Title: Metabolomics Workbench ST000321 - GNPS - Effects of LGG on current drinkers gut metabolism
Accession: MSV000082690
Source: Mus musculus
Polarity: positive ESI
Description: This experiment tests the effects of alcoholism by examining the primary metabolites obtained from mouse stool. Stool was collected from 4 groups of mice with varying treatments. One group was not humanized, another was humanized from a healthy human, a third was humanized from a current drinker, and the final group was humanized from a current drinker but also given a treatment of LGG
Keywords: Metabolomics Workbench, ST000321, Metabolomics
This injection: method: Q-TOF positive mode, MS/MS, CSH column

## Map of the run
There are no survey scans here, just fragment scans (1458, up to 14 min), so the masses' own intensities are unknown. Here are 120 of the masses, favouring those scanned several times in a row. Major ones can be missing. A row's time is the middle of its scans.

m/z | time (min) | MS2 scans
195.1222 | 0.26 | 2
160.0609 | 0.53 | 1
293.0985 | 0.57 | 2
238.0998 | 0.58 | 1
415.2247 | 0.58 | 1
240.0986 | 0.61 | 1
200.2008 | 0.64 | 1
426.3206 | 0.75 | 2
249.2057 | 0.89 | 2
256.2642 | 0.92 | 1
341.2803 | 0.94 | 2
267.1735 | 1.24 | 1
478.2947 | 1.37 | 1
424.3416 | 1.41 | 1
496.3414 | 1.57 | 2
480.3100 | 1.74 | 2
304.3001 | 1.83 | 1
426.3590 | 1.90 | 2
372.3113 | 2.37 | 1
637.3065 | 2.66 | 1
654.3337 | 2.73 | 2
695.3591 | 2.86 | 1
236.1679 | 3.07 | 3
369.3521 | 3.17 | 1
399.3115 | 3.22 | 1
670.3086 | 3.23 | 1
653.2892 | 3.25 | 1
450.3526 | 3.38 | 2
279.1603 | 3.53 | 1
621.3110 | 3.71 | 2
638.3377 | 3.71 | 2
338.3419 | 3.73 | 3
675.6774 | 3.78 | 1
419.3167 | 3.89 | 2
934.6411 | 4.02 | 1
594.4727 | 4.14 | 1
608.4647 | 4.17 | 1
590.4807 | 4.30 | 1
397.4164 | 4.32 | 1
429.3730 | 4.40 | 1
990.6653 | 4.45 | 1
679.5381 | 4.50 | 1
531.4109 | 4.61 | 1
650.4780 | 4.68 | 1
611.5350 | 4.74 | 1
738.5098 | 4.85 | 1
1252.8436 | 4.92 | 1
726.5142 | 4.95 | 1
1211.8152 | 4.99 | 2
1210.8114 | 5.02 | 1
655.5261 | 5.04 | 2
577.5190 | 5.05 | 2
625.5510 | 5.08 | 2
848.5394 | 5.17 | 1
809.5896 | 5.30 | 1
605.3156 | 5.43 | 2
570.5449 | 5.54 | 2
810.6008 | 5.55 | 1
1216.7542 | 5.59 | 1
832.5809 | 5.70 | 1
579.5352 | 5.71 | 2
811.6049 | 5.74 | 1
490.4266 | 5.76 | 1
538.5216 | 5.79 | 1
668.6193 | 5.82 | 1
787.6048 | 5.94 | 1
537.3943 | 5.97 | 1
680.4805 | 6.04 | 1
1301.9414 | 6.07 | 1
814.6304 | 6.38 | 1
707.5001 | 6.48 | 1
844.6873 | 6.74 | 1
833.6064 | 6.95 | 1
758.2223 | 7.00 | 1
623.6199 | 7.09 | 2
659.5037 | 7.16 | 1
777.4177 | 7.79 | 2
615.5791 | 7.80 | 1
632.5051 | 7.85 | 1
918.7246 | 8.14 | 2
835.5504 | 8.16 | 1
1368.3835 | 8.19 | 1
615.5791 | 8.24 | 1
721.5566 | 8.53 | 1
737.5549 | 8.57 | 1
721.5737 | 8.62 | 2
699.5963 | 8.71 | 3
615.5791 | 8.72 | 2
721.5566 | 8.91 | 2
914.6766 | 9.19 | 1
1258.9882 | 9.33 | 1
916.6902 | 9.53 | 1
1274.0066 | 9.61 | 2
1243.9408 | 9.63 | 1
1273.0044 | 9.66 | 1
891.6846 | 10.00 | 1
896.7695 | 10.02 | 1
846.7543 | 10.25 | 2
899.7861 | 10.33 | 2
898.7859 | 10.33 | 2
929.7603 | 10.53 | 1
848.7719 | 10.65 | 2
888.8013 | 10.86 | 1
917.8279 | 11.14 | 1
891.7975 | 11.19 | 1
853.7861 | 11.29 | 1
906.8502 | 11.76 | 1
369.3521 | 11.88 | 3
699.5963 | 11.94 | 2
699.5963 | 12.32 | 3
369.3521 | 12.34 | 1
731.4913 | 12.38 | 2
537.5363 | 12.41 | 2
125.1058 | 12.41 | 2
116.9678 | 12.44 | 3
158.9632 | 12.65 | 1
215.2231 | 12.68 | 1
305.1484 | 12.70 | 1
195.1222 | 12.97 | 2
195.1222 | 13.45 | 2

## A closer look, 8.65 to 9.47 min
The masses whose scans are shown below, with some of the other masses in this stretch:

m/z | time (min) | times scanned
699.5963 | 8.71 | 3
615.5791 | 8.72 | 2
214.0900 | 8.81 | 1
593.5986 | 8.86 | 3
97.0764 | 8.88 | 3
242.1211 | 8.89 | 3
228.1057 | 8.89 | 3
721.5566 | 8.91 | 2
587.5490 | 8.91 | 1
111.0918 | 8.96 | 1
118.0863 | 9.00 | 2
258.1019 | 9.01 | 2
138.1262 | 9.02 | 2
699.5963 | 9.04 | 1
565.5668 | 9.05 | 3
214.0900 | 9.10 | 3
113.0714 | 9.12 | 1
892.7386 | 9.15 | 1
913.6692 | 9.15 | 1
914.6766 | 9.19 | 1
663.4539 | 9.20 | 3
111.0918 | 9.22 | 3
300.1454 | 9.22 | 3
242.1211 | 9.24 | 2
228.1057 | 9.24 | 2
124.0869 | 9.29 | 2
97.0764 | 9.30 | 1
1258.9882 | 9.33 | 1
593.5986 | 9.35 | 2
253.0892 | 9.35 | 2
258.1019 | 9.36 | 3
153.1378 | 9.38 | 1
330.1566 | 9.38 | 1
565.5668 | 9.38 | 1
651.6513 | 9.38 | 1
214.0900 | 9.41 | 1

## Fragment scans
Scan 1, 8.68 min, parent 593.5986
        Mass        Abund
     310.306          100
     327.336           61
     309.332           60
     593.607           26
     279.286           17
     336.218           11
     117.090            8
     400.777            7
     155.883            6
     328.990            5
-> Best ion formula, uncertain: C38H77N2O2+. This scan alone may not settle the call. Much of the strong signal is not assigned to this ion.

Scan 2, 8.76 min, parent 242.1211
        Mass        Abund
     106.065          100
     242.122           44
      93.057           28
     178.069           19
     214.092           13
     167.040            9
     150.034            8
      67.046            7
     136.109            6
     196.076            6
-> Likely formula C12H19NO2S ([M+H]+, ion C12H20NO2S+). This scan alone may not settle the call.
Peaks: 242.122 C12H20NO2S+ precursor; 178.069 C10H12NS+; 106.065 C7H8N+ (loss of C5H12O2S); 93.057 C6H7N+•

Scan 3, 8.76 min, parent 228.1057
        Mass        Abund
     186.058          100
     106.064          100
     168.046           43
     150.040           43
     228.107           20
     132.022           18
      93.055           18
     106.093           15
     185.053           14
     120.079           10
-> Composition C11H18NO2S+; not identified further. This scan alone may not settle the call.

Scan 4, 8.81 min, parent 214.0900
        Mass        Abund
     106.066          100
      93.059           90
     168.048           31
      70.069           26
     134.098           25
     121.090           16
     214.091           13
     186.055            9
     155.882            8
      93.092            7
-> Composition C10H16NO2S+; not identified further. This scan alone may not settle the call.

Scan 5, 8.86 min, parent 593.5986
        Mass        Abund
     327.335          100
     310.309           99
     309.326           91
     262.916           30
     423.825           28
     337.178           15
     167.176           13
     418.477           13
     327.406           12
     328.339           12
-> Best ion formula, uncertain: C38H77N2O2+. This scan alone may not settle the call.

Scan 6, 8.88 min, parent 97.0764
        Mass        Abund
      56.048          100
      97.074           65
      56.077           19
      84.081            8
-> Best ion formula, uncertain: C5H9N2+.

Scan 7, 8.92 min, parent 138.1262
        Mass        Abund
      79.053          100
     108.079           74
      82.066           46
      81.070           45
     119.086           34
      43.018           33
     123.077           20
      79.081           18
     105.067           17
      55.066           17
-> Neutral losses: C3H9N to 79.053. No confident formula. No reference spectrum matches.

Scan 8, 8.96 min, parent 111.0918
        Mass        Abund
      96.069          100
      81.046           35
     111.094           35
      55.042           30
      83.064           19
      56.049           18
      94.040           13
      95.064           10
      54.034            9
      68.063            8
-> Composition C6H11N2+; not identified further. Likely class: Azoles.
Peaks: 56.049 C3H6N+ (loss of C3H5N); 54.034 C3H4N+ (loss of C3H7N)

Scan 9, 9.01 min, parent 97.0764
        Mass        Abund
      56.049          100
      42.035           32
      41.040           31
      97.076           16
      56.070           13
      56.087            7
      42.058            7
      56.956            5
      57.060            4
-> Composition C5H9N2+; not identified further. This scan alone may not settle the call.
Peaks: 97.076 C5H9N2+ precursor; 56.049 C3H6N+ (loss of C2H3N)

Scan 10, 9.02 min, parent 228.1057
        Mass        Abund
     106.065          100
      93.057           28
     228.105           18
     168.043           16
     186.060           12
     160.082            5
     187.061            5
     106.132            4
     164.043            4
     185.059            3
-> Likely formula C11H17NO2S ([M+H]+, ion C11H18NO2S+). This scan alone may not settle the call.
Peaks: 228.105 C11H18NO2S+ precursor; 106.065 C7H8N+ (loss of C4H10O2S); 93.057 C6H7N+•

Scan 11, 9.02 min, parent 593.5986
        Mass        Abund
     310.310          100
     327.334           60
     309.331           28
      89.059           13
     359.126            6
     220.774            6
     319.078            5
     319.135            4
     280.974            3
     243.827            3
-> [M+H]+ of C38H76N2O2; a weak lead is CCCCCCCCCCCCCCCCCC(=O)NCCNC(=O)CCCCCCCCCCCCCCCCC or something close to it. Likely class: Fatty Acyls. This scan alone may not settle the call.
Peaks: 310.310 C20H40NO+

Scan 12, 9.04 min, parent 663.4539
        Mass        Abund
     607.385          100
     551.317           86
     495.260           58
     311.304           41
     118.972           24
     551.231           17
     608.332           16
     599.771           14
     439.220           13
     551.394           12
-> Composition C42H64O4P+; not identified further. This scan alone may not settle the call. Much of the strong signal is not assigned to this ion.

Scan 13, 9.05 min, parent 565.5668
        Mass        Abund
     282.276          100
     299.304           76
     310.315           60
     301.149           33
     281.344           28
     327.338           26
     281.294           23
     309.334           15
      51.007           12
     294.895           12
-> Best ion formula, uncertain: C36H73N2O2+. Much of the strong signal is not assigned to this ion.

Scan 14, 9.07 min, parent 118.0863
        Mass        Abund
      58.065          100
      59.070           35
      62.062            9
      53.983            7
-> Composition C5H12NO2+; not identified further.
Peaks: 58.065 C3H8N+ (loss of C2H4O2)

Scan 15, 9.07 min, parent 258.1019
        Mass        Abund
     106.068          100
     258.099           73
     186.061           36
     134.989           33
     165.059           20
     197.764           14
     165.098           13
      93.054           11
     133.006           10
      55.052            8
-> Fragments with one fitting formula: 93.054 C3H9O3+. No confident formula. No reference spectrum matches.

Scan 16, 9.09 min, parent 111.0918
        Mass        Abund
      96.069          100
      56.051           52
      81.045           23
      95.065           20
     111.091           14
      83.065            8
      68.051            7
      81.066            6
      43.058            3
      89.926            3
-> Best ion formula, uncertain: C6H11N2+. The call may need more than this one scan.

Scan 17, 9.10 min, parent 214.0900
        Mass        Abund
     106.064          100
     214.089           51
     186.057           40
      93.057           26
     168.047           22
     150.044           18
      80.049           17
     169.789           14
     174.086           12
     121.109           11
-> Composition C10H16NO2S+; not identified further. This scan alone may not settle the call.

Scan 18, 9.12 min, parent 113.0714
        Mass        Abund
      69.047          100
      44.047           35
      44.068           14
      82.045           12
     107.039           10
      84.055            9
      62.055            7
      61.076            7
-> Composition C5H9N2O+; not identified further. This scan alone may not settle the call. Much of the strong signal is not assigned to this ion.

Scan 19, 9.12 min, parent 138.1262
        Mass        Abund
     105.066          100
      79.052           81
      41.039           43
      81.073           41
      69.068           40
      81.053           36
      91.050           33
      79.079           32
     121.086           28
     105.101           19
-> Neutral losses: C3H9N to 79.052. No confident formula. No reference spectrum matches.

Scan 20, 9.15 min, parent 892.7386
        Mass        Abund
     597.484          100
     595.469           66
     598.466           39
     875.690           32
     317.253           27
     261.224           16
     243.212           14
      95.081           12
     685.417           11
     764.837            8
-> triacylglycerol; TG 54:8; C57H94O6; [M+NH4]+.
Peaks: 595.469 C39H63O4+

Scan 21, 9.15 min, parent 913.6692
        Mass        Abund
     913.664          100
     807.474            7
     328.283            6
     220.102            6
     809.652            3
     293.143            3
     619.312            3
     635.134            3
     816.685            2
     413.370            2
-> Elutes with scan 20, and together they fit one molecule, C57H94O6, as [M+NH4]+ there and [M+K]+ here. So this ion is probably C57H94KO6+.

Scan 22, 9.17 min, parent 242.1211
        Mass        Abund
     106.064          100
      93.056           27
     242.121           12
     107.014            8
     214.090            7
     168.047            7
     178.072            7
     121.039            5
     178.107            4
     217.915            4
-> Best ion formula, uncertain: C12H20NO2S+. The call may need more than this one scan.
Peaks: 242.121 C12H20NO2S+ precursor; 214.090 C10H16NO2S+ (loss of C2H4); 168.047 C8H10NOS+ (loss of C4H10O); 106.064 C7H8N+ (loss of C5H12O2S)

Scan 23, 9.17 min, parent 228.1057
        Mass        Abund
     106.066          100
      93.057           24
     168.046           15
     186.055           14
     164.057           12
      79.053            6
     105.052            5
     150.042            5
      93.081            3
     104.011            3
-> Likely formula C11H17NO2S ([M+H]+, ion C11H18NO2S+). This scan alone may not settle the call.
Peaks: 106.066 C7H8N+ (loss of C4H10O2S); 93.057 C6H7N+•; 79.053 C6H7+ (loss of C5H11NO2S)

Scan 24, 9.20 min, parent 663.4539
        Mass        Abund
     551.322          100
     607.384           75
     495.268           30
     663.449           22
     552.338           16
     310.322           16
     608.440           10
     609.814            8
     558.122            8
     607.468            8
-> Composition C42H64O4P+; not identified further. Much of the strong signal is not assigned to this ion.

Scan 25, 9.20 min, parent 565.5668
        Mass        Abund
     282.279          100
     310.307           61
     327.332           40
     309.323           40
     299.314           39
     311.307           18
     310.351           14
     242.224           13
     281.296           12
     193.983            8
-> Best ion formula, uncertain: C36H73N2O2+. This scan alone may not settle the call.

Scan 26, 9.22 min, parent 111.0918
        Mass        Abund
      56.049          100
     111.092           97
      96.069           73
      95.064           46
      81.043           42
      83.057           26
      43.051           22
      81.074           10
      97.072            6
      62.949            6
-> Composition C6H11N2+; not identified further. Likely class: Azoles.
Peaks: 111.092 C6H11N2+ precursor; 56.049 C3H6N+ (loss of C3H5N)

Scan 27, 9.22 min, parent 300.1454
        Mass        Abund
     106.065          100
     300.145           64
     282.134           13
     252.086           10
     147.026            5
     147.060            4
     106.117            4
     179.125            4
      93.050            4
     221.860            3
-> Neutral losses: H2O to 282.134. Candidate ion formulas, none certain: C14H22NO6+, score 0.86. Top candidate: [M+H]+ of C14H21NO6. If C14H22NO6+: assigned product ions: 282.134 C14H20NO5+, 252.086 C12H14NO5+, 106.065 C7H8N+. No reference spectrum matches.

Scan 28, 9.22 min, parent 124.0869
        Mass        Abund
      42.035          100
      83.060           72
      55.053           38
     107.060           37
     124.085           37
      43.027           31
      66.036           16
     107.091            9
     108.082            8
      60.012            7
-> Composition C6H10N3+; not identified further. This scan alone may not settle the call.
Peaks: 107.060 C6H7N2+ (loss of NH3); 83.060 C4H7N2+ (loss of C2H3N); 42.035 C2H4N+ (loss of C4H6N2)

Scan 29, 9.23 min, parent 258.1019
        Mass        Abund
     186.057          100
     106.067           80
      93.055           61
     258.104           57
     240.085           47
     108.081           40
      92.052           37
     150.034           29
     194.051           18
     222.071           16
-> Fragments with one fitting formula: 108.081 C7H10N+, 93.055 C3H9O3+. No confident formula. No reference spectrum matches.

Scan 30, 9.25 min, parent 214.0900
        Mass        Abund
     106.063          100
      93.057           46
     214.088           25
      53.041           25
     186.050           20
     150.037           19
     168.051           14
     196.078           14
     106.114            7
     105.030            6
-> Composition C10H16NO2S+; not identified further. This scan alone may not settle the call. Much of the strong signal is not assigned to this ion.

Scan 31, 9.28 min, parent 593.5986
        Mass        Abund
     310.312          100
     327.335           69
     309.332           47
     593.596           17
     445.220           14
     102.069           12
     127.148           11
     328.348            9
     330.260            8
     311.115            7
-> Composition C38H77N2O2+; not identified further. This scan alone may not settle the call.

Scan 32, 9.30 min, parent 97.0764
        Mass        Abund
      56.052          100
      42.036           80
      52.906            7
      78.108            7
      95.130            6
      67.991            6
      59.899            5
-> Composition C5H9N2+; not identified further. This scan alone may not settle the call. Much of the strong signal is not assigned to this ion.

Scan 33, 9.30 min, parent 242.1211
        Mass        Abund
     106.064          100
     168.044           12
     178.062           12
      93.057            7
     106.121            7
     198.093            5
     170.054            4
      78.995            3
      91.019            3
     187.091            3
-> Fragments with one fitting formula: 106.064 C7H8N+. Candidate ion formulas, none certain: C12H20NO2S+, score 0.12. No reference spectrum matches.

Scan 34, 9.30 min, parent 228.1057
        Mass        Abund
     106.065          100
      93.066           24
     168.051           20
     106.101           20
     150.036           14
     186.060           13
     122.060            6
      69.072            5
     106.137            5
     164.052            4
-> Best ion formula, uncertain: C11H18NO2S+.
Peaks: 164.052 C9H10NS+; 150.036 C8H8NS+; 122.060 C7H8NO+ (loss of C4H10OS); 106.065 C7H8N+ (loss of C4H10O2S)
Possible structures for C11H17NO2S [M+H]+ (probability): 4-(tert-butylsulfonylmethyl)aniline, CC(C)(C)S(=O)(=O)Cc1ccc(N)cc1: 0.11; Cc1ncc(CSC(C)CO)c(C)c1O: 0.06; ethyl 2-amino-5-methyl-4-propan-2-ylthiophene-3-carboxylate, CCOC(=O)c1c(N)sc(C)c1C(C)C: 0.05; not listed: 0.78

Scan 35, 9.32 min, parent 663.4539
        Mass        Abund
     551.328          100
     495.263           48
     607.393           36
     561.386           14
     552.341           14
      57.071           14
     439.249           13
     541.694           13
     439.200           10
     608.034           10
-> [M+H]+ of C42H63O4P; a weak lead is Tris(2,4-di-tert-butylphenyl)phosphate, CC(C)(C)c1ccc(OP(=O)(Oc2ccc(C(C)(C)C)cc2C(C)(C)C)Oc2ccc(C(C)(C)C)cc2C(C)(C)C)c(C(C)(C)C)c1 or something close to it. Likely class: Organic phosphoric acids and derivatives.
Peaks: 551.328 C34H48O4P+ (loss of C8H16); 495.263 C30H40O4P+ (loss of C12H24); 57.071 C4H9+
Possible structures for C42H63O4P [M+H]+ (probability): Tris(2,4-di-tert-butylphenyl)phosphate, CC(C)(C)c1ccc(OP(=O)(Oc2ccc(C(C)(C)C)cc2C(C)(C)C)Oc2ccc(C(C)(C)C)cc2C(C)(C)C)c(C(C)(C)C)c1: 0.23; tris(2,6-ditert-butylphenyl) phosphate, CC(C)(C)c1cccc(C(C)(C)C)c1OP(=O)(Oc1c(C(C)(C)C)cccc1C(C)(C)C)Oc1c(C(C)(C)C)cccc1C(C)(C)C: 0.04; not listed: 0.73

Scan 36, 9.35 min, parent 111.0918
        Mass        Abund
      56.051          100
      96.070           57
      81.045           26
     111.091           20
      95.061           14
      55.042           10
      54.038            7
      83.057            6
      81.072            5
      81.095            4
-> Composition C6H11N2+; not identified further.

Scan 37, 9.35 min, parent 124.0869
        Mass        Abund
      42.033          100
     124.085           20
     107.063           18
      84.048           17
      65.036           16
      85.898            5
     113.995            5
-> Likely formula C6H9N3 ([M+H]+, ion C6H10N3+).
Peaks: 42.033 C2H4N+ (loss of C4H6N2)
Possible structures for C6H9N3 [M+H]+ (probability): benzene-1,2,4-triamine, Nc1ccc(N)c(N)c1: 0.22; benzene-1,3,5-triamine, Nc1cc(N)cc(N)c1: 0.20; 4,5,6,7-tetrahydro-3H-pyrazolo[3,4-c]pyridine, C1CC2=C(CN1)N=NC2: 0.03; not listed: 0.55

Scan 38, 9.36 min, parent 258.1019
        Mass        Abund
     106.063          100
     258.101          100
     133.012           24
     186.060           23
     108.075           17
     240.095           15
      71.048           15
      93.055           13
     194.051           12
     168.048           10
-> Fragments with one fitting formula: 93.055 C3H9O3+. No confident formula. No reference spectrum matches.

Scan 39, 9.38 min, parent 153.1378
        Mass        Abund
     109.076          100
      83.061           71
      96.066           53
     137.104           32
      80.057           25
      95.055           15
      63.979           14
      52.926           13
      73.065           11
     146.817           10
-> Fragments with one fitting formula: 109.076 C6H9N2+, 83.061 C4H7N2+. No confident formula. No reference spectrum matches.

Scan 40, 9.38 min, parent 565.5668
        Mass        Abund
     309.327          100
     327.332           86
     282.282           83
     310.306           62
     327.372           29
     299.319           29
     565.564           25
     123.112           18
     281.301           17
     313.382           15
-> Likely formula C36H72N2O2 ([M+H]+, ion C36H73N2O2+).

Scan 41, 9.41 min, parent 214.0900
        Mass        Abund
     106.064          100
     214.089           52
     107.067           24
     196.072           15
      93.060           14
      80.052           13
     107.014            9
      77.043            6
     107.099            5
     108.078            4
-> Likely formula C10H15NO2S ([M+H]+, ion C10H16NO2S+).
Peaks: 214.089 C10H16NO2S+ precursor; 106.064 C7H8N+ (loss of C3H8O2S); 77.043 C3H9S+ (loss of C7H7NO2)

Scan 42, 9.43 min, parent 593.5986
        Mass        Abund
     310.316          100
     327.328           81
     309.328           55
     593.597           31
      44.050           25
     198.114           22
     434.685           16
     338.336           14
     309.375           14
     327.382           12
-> Likely formula C38H76N2O2 ([M+H]+, ion C38H77N2O2+).

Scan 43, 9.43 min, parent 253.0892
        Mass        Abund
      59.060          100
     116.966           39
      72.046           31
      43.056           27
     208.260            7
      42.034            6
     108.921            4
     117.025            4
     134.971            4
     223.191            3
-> Fragments with one fitting formula: 59.060 C2H7N2+, 42.034 C2H4N+. No confident formula. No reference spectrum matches.

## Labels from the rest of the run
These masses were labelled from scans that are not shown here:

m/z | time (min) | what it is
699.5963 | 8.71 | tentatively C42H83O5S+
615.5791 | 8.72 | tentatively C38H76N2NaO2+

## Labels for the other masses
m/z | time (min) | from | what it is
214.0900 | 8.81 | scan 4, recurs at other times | probably C10H16NO2S+ (perhaps background, or a peak's tail)
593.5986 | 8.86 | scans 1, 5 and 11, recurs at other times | tentatively CCCCCCCCCCCCCCCCCC(=O)NCCNC(=O)CCCCCCCCCCCCCCCCC or an isomer, C38H76N2O2 [M+H]+, usually a lab contaminant (perhaps background, or a peak's tail)
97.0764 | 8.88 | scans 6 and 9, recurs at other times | tentatively C5H9N2+ (perhaps background, or a peak's tail)
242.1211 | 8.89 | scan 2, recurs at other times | probably C12H19NO2S [M+H]+ (perhaps background, or a peak's tail)
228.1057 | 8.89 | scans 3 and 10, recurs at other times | probably C11H17NO2S [M+H]+ (perhaps background, or a peak's tail)
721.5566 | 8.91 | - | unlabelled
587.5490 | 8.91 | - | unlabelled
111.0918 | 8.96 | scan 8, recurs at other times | C6H11N2+ (perhaps background, or a peak's tail)
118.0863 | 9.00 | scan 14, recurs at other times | C5H12NO2+ (perhaps background, or a peak's tail)
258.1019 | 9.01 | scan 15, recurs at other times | unlabelled (perhaps background, or a peak's tail)
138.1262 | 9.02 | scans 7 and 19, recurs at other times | unlabelled (perhaps background, or a peak's tail)
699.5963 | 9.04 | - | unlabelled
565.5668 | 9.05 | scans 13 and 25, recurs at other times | tentatively C36H73N2O2+ (the spectrum may be mixed) (perhaps background, or a peak's tail)
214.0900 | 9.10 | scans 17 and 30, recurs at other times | probably C10H16NO2S+ (perhaps background, or a peak's tail)
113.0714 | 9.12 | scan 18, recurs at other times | probably C5H9N2O+ (the spectrum may be mixed) (perhaps background, or a peak's tail)
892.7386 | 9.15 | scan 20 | TG 54:8, C57H94O6 [M+NH4]+
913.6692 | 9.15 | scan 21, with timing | probably [M+K]+ of the molecule that gives 892.7386 (TG 54:8)
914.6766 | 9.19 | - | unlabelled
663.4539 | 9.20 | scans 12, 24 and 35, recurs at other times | tentatively Tris(2,4-di-tert-butylphenyl)phosphate or an isomer, C42H63O4P [M+H]+, usually a lab contaminant (perhaps background, or a peak's tail)
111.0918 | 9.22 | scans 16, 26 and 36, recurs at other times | tentatively C6H11N2+ (perhaps background, or a peak's tail)
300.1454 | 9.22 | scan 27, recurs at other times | unlabelled (perhaps background, or a peak's tail)
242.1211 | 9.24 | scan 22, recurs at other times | tentatively C12H20NO2S+ (perhaps background, or a peak's tail)
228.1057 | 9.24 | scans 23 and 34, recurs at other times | probably C11H17NO2S [M+H]+ (perhaps background, or a peak's tail)
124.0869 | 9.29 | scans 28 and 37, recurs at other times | probably C6H9N3 [M+H]+ (perhaps background, or a peak's tail)
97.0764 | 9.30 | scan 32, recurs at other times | probably C5H9N2+ (the spectrum may be mixed) (perhaps background, or a peak's tail)
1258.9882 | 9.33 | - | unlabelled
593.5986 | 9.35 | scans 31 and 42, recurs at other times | probably C38H76N2O2 [M+H]+ (perhaps background, or a peak's tail)
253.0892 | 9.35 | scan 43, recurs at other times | unlabelled (perhaps background, or a peak's tail)
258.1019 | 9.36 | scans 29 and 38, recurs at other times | unlabelled (perhaps background, or a peak's tail)
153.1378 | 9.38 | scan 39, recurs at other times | unlabelled (perhaps background, or a peak's tail)
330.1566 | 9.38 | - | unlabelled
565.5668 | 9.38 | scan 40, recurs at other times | probably C36H72N2O2 [M+H]+ (perhaps background, or a peak's tail)
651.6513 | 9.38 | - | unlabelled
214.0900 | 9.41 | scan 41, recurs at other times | probably C10H15NO2S [M+H]+ (perhaps background, or a peak's tail)

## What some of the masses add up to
- At 9.15 min, 2 masses probably come from one molecule, TG 54:8 (C57H94O6): 892.7386 [M+NH4]+ and 913.6692 [M+K]+.